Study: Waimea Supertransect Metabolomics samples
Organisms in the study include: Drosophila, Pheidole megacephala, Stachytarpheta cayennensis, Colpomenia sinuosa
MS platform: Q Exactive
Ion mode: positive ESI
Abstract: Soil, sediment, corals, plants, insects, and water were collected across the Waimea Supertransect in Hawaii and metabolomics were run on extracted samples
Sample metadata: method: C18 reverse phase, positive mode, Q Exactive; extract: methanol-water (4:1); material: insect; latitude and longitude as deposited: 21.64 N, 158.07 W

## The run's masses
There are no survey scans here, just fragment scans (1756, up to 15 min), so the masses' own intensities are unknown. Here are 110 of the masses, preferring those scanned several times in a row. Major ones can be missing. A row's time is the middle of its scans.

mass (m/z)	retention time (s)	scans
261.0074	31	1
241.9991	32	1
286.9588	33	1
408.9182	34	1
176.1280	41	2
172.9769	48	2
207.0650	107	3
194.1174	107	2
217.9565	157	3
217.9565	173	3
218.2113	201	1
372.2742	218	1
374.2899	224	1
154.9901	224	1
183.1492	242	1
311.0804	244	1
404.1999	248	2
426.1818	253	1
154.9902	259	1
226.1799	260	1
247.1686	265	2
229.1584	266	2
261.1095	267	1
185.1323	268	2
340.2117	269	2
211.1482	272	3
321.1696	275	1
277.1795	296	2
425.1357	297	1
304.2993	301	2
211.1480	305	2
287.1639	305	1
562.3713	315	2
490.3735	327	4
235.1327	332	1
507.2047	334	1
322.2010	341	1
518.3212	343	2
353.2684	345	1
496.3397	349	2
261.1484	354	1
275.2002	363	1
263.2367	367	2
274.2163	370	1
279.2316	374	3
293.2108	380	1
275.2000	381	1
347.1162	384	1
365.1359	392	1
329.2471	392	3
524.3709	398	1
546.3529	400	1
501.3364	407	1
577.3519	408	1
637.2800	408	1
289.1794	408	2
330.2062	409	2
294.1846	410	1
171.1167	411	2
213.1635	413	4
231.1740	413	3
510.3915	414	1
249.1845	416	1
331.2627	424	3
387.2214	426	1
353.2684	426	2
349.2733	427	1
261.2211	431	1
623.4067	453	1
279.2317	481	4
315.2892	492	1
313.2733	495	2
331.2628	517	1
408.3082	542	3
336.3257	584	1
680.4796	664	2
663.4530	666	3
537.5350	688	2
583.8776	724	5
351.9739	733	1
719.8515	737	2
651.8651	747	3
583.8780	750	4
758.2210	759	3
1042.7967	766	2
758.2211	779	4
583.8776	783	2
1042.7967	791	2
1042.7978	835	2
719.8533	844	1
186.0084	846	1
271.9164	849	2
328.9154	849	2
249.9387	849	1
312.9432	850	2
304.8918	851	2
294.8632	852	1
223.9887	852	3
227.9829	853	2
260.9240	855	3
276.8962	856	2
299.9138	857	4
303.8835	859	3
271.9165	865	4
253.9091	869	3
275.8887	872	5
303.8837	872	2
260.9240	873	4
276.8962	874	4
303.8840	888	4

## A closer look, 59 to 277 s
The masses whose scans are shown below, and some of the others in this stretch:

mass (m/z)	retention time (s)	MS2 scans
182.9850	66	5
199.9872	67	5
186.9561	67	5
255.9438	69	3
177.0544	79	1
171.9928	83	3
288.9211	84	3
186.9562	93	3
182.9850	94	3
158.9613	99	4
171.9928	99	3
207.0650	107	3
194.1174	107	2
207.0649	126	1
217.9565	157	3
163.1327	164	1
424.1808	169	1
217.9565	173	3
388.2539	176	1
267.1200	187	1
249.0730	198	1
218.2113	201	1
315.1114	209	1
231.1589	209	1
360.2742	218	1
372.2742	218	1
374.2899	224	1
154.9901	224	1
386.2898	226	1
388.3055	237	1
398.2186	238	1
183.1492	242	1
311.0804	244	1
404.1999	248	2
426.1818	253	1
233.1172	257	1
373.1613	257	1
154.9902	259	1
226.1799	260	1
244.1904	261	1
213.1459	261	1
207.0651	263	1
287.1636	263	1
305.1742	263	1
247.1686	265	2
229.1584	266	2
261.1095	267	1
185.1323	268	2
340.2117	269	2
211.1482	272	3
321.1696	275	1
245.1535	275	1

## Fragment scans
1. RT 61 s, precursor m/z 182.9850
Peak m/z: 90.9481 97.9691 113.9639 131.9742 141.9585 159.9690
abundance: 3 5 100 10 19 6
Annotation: Reads as inorganic or metal-containing ion. Estimated probability 0.80.

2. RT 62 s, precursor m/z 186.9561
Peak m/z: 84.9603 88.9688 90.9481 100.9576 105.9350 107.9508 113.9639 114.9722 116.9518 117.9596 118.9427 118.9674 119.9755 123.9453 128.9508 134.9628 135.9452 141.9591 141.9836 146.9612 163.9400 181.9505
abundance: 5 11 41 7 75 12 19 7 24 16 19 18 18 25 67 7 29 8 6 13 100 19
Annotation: Reads as inorganic or metal-containing ion. Estimated probability 0.80.

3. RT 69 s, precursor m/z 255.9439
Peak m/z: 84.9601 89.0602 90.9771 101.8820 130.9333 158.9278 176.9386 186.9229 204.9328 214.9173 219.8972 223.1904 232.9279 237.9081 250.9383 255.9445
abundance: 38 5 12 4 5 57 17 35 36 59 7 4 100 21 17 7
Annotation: Reads as inorganic or metal-containing ion. Estimated probability 0.80.

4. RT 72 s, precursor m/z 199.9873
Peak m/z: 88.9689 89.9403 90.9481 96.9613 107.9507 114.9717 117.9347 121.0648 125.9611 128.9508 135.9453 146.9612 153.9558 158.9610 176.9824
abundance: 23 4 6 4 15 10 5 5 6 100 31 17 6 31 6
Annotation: Reads as inorganic or metal-containing ion. Estimated probability 0.80.

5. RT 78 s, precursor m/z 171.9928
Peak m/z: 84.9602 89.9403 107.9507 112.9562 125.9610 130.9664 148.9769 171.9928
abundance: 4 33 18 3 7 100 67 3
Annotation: Reads as inorganic or metal-containing ion. Estimated probability 0.80.

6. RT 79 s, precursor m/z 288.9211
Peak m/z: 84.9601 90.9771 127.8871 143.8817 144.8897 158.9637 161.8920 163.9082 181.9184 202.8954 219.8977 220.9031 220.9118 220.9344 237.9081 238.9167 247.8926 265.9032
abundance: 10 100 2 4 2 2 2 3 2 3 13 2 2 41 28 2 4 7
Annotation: Reads as inorganic or metal-containing ion. Estimated probability 0.80.

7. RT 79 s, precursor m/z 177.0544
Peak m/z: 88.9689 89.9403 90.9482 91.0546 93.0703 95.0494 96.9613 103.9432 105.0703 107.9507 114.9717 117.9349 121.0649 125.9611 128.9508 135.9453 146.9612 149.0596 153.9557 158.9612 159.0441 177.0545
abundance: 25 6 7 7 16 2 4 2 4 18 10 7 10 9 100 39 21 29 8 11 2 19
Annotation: Ion formula probably C10H9O3+. Some main peaks are unassigned, so the spectrum may be mixed.

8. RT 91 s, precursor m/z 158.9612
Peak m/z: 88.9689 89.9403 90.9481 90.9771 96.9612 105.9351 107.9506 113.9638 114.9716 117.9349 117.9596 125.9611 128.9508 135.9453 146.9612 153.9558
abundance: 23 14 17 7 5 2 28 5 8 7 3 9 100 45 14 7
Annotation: Reads as inorganic or metal-containing ion. Estimated probability 0.80.

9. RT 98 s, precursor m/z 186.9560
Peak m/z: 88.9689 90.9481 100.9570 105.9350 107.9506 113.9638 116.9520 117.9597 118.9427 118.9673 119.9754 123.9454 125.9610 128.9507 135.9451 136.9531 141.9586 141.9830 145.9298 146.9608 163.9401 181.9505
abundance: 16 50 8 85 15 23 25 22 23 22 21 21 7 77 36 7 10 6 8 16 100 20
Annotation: Reads as inorganic or metal-containing ion. Estimated probability 0.80.

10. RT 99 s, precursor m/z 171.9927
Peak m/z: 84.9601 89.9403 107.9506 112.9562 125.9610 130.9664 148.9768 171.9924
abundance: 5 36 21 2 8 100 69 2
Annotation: Reads as inorganic or metal-containing ion. Estimated probability 0.80.

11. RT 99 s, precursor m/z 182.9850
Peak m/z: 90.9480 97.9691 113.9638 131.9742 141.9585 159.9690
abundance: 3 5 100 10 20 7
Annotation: Reads as inorganic or metal-containing ion. Estimated probability 0.80.

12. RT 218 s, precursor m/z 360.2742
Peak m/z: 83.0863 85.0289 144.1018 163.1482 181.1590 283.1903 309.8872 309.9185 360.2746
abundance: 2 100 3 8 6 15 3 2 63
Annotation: Level 3: CAR 12:0;O | C19H37NO5 | [M+H]+.
Fragment ions: 85.0289: C4H5O2+ | 163.1482: C12H19+ | 181.1590: C12H21O+ loss of C7H17NO4 | 283.1903: C16H27O4+ | 360.2746: C19H38NO5+ precursor

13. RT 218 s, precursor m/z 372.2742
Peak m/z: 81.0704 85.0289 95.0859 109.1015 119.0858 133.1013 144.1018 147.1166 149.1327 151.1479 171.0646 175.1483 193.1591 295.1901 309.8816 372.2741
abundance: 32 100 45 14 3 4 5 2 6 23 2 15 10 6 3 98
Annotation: CAR 13:1;O, C20H37NO5, [M+H]+; acylcarnitine by its class-specific fragments.
Fragment ions: 81.0704: C6H9+ | 85.0289: C4H5O2+ | 95.0859: C7H11+ | 109.1015: C8H13+ | 133.1013: C10H13+ | 144.1018: C7H14NO2+ | 149.1327: C11H17+ | 151.1479: C11H19+ | 175.1483: C13H19+ | 193.1591: C13H21O+ loss of C7H17NO4 | 295.1901: C17H27O4+ | 372.2741: C20H38NO5+ precursor

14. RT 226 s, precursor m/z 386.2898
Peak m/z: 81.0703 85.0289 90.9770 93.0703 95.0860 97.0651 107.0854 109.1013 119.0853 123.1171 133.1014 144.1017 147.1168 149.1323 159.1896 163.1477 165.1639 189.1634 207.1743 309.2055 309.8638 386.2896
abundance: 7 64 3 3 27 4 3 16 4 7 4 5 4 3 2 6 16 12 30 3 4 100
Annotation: acylcarnitine; CAR 14:1;O; C21H39NO5; [M+H]+.
Fragment ions: 81.0703: C6H9+ | 85.0289: C4H5O2+ | 93.0703: C7H9+ | 95.0860: C7H11+ | 97.0651: C6H9O+ | 107.0854: C8H11+ | 109.1013: C8H13+ | 119.0853: C9H11+ | 123.1171: C9H15+ | 133.1014: C10H13+ | 144.1017: C7H14NO2+ | 147.1168: C11H15+ | 149.1323: C11H17+ | 163.1477: C12H19+ | 165.1639: C12H21+ | 189.1634: C14H21+ | 207.1743: C14H23O+ loss of C7H17NO4 | 386.2896: C21H40NO5+ precursor

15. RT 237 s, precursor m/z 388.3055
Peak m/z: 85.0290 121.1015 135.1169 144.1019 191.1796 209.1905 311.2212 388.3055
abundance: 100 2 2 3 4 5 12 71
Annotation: Level 3: CAR 14:0;O | C21H41NO5 | [M+H]+. Only the carbons, unsaturation and extra oxygens of the chain are known.
Fragment ions: 85.0290: C4H5O2+ | 209.1905: C14H25O+ loss of C7H17NO4 | 311.2212: C18H31O4+ | 388.3055: C21H42NO5+ precursor

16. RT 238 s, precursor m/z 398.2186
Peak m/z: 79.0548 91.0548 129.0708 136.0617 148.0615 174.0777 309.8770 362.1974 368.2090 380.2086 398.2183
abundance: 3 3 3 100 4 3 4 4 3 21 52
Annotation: Ion C21H28N5O3+; neutral C21H27N5O3, RDBE 11; structure open.
Fragment ions: 136.0617: C5H6N5+ | 148.0615: C6H6N5+ | 362.1974: C21H24N5O+ loss of 2 H2O | 380.2086: C21H26N5O2+ loss of H2O | 398.2183: C21H28N5O3+ precursor

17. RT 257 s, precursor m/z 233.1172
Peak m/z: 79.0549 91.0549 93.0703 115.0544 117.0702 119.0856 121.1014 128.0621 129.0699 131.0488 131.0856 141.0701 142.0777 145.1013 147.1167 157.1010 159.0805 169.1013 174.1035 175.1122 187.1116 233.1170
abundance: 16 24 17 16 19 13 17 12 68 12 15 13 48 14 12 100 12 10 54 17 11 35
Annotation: The ion is C14H17O3+. Estimated probability 0.99.
Fragment ions: 79.0549: C6H7+ loss of C8H10O3 | 91.0549: C7H7+ loss of C7H10O3 | 93.0703: C7H9+ loss of C7H8O3 | 115.0544: C9H7+ loss of C5H10O3 | 117.0702: C9H9+ loss of C5H8O3 | 119.0856: C9H11+ loss of C5H6O3 | 121.1014: C9H13+ loss of C5H4O3 | 128.0621: C10H8+• | 129.0699: C10H9+ loss of C4H8O3 | 131.0488: C9H7O+ loss of C5H10O2 | 131.0856: C10H11+ loss of C4H6O3 | 141.0701: C11H9+ loss of C3H8O3 | 142.0777: C11H10+• | 145.1013: C11H13+ loss of C3H4O3 | 147.1167: C11H15+ loss of C3H2O3 | 157.1010: C12H13+ loss of C2H4O3 | 159.0805: C11H11O+ loss of C3H6O2 | 169.1013: C13H13+ loss of CH2O2 + H2O | 174.1035: C12H14O+• | 175.1122: C12H15O+ loss of C2H2O2 | 187.1116: C13H15O+ loss of CH2O2 | 233.1170: C14H17O3+ precursor

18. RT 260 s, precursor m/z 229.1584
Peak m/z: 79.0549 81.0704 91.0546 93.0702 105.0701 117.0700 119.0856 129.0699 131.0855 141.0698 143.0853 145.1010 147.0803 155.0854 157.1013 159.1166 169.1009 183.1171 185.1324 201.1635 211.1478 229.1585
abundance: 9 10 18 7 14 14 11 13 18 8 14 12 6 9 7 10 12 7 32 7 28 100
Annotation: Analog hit: parthenolide | C=C1C(=O)OC2C1CCC(C)=CCCC1(C)OC21 | [M+H-H2O]+ | delta -1.9793 | +CH2 -O. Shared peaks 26, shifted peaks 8. That gives C16H21O+. The link is tentative.
Fragment ions: 79.0549: C6H7+ loss of C10H14O | 81.0704: C6H9+ loss of C10H12O | 91.0546: C7H7+ loss of C9H14O | 93.0702: C7H9+ loss of C9H12O | 105.0701: C8H9+ loss of C8H12O | 117.0700: C9H9+ loss of C7H12O | 119.0856: C9H11+ loss of C7H10O | 129.0699: C10H9+ loss of C6H12O | 131.0855: C10H11+ loss of C6H10O | 141.0698: C11H9+ loss of C5H12O | 143.0853: C11H11+ loss of C5H10O | 145.1010: C11H13+ loss of C5H8O | 147.0803: C10H11O+ loss of C6H10 | 155.0854: C12H11+ loss of C4H10O | 157.1013: C12H13+ loss of C4H8O | 159.1166: C12H15+ loss of C4H6O | 169.1009: C13H13+ loss of C3H8O | 185.1324: C14H17+ loss of C2H4O | 201.1635: C15H21+ loss of CO | 211.1478: C16H19+ loss of H2O | 229.1585: C16H21O+ precursor

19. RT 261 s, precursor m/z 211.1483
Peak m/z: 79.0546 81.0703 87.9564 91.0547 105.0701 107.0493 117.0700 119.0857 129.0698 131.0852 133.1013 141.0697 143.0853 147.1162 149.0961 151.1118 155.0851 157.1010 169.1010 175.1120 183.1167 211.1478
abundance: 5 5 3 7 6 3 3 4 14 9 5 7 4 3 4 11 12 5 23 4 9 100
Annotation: The ion is C16H19+. Estimated probability 0.99.
Fragment ions: 79.0546: C6H7+ loss of C10H12 | 81.0703: C6H9+ loss of C10H10 | 91.0547: C7H7+ loss of C9H12 | 105.0701: C8H9+ loss of C8H10 | 117.0700: C9H9+ loss of C7H10 | 119.0857: C9H11+ loss of C7H8 | 129.0698: C10H9+ loss of C6H10 | 131.0852: C10H11+ loss of C6H8 | 133.1013: C10H13+ loss of C6H6 | 141.0697: C11H9+ loss of C5H10 | 143.0853: C11H11+ loss of C5H8 | 147.1162: C11H15+ loss of C5H4 | 155.0851: C12H11+ loss of C4H8 | 157.1010: C12H13+ loss of C4H6 | 169.1010: C13H13+ loss of C3H6 | 183.1167: C14H15+ loss of C2H4 | 211.1478: C16H19+ precursor

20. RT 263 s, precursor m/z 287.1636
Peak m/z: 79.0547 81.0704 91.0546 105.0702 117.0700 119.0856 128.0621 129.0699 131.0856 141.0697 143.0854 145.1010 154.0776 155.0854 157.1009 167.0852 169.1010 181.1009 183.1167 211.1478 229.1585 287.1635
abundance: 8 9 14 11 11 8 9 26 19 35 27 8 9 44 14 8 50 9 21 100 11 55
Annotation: The ion is C18H23O3+. Estimated probability 0.99.
Fragment ions: 79.0547: C6H7+ | 81.0704: C6H9+ | 91.0546: C7H7+ loss of C11H16O3 | 105.0702: C8H9+ loss of C10H14O3 | 117.0700: C9H9+ loss of C9H14O3 | 119.0856: C9H11+ loss of C9H12O3 | 129.0699: C10H9+ loss of C8H14O3 | 131.0856: C10H11+ loss of C8H12O3 | 141.0697: C11H9+ loss of C7H14O3 | 143.0854: C11H11+ loss of C7H12O3 | 145.1010: C11H13+ loss of C7H10O3 | 155.0854: C12H11+ loss of C6H12O3 | 157.1009: C12H13+ loss of C6H10O3 | 167.0852: C13H11+ loss of C5H12O3 | 169.1010: C13H13+ loss of C5H10O3 | 181.1009: C14H13+ loss of C4H10O3 | 183.1167: C14H15+ loss of C4H8O3 | 211.1478: C16H19+ loss of C2H4O3 | 229.1585: C16H21O+ loss of C2H2O2 | 287.1635: C18H23O3+ precursor

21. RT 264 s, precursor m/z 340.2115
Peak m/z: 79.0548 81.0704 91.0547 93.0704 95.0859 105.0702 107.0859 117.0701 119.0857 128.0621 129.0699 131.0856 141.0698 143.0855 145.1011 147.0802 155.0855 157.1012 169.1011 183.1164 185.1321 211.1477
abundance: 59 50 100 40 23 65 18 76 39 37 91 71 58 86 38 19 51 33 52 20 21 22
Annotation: C18H30NO5+; most likely C18H26O5 as [M+NH4]+. No structure assigned. Estimated probability 0.95.
Fragment ions: 79.0548: C6H7+ | 81.0704: C6H9+ | 91.0547: C7H7+ | 93.0704: C7H9+ | 95.0859: C7H11+ | 105.0702: C8H9+ | 107.0859: C8H11+ | 117.0701: C9H9+ | 119.0857: C9H11+ | 128.0621: C10H8+• | 129.0699: C10H9+ | 131.0856: C10H11+ | 141.0698: C11H9+ | 143.0855: C11H11+ | 145.1011: C11H13+ loss of C7H17NO5 | 147.0802: C10H11O+ loss of C8H19NO4 | 155.0855: C12H11+ | 157.1012: C12H13+ | 169.1011: C13H13+ | 183.1164: C14H15+ | 185.1321: C14H17+ | 211.1477: C16H19+

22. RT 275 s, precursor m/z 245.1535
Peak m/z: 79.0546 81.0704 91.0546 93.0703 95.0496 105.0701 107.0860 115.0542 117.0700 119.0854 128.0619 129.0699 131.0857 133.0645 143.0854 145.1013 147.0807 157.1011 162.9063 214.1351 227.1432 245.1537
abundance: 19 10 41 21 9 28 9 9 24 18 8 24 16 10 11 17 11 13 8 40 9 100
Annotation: The ion is C16H21O2+. Estimated probability 0.98.
Fragment ions: 79.0546: C6H7+ loss of C10H14O2 | 81.0704: C6H9+ loss of C10H12O2 | 91.0546: C7H7+ loss of C9H14O2 | 93.0703: C7H9+ loss of C9H12O2 | 95.0496: C6H7O+ loss of C10H14O | 105.0701: C8H9+ loss of C8H12O2 | 107.0860: C8H11+ loss of C8H10O2 | 115.0542: C9H7+ loss of C7H14O2 | 117.0700: C9H9+ loss of C7H12O2 | 119.0854: C9H11+ loss of C7H10O2 | 128.0619: C10H8+• | 129.0699: C10H9+ loss of C6H12O2 | 131.0857: C10H11+ loss of C6H10O2 | 133.0645: C9H9O+ loss of C7H12O | 143.0854: C11H11+ loss of C5H10O2 | 145.1013: C11H13+ loss of C5H8O2 | 147.0807: C10H11O+ loss of C6H10O | 157.1011: C12H13+ loss of C4H8O2 | 214.1351: C15H18O+• | 227.1432: C16H19O+ loss of H2O | 245.1537: C16H21O2+ precursor

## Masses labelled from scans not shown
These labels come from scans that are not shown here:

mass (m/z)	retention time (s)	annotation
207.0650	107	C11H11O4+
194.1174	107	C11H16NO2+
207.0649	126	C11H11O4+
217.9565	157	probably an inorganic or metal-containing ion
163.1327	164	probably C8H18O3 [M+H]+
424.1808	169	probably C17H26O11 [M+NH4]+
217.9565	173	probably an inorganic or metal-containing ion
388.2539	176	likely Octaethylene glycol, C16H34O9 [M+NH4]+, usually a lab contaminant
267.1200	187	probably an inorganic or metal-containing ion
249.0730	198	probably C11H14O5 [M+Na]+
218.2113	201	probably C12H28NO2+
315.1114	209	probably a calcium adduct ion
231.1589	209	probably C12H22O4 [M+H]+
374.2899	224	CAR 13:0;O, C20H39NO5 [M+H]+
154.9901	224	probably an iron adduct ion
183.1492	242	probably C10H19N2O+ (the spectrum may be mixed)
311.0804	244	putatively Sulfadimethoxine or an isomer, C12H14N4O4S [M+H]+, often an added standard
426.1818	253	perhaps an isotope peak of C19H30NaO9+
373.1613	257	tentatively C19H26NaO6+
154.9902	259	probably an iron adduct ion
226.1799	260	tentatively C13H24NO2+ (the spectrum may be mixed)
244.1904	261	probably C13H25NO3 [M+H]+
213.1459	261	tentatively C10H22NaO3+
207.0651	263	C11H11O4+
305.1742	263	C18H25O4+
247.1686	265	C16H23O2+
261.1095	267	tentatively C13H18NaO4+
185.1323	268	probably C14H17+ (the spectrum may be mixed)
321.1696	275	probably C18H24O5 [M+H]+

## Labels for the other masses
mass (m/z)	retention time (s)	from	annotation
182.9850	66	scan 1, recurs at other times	probably an inorganic or metal-containing ion (perhaps background, or a peak's tail)
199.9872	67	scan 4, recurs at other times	probably an inorganic or metal-containing ion (perhaps background, or a peak's tail)
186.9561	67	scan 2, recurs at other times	probably an inorganic or metal-containing ion (perhaps background, or a peak's tail)
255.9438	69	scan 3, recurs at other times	probably an inorganic or metal-containing ion (perhaps background, or a peak's tail)
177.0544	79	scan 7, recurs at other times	tentatively C10H9O3+ (the spectrum may be mixed) (perhaps background, or a peak's tail)
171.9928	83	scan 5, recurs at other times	probably an inorganic or metal-containing ion (perhaps background, or a peak's tail)
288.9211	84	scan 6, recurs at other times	probably an inorganic or metal-containing ion (perhaps background, or a peak's tail)
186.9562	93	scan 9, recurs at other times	probably an inorganic or metal-containing ion (perhaps background, or a peak's tail)
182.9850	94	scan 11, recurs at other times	probably an inorganic or metal-containing ion (perhaps background, or a peak's tail)
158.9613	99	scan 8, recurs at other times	probably an inorganic or metal-containing ion (perhaps background, or a peak's tail)
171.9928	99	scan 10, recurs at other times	probably an inorganic or metal-containing ion (perhaps background, or a peak's tail)
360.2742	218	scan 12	CAR 12:0;O, C19H37NO5 [M+H]+
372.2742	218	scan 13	CAR 13:1;O, C20H37NO5 [M+H]+
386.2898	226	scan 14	CAR 14:1;O, C21H39NO5 [M+H]+
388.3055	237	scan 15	CAR 14:0;O, C21H41NO5 [M+H]+
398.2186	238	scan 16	C21H28N5O3+
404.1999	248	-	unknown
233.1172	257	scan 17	C14H17O3+
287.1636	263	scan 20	C18H23O3+
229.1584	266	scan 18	C16H21O+
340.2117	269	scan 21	probably C18H26O5 [M+NH4]+
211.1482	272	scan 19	C16H19+
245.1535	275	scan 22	C16H21O2+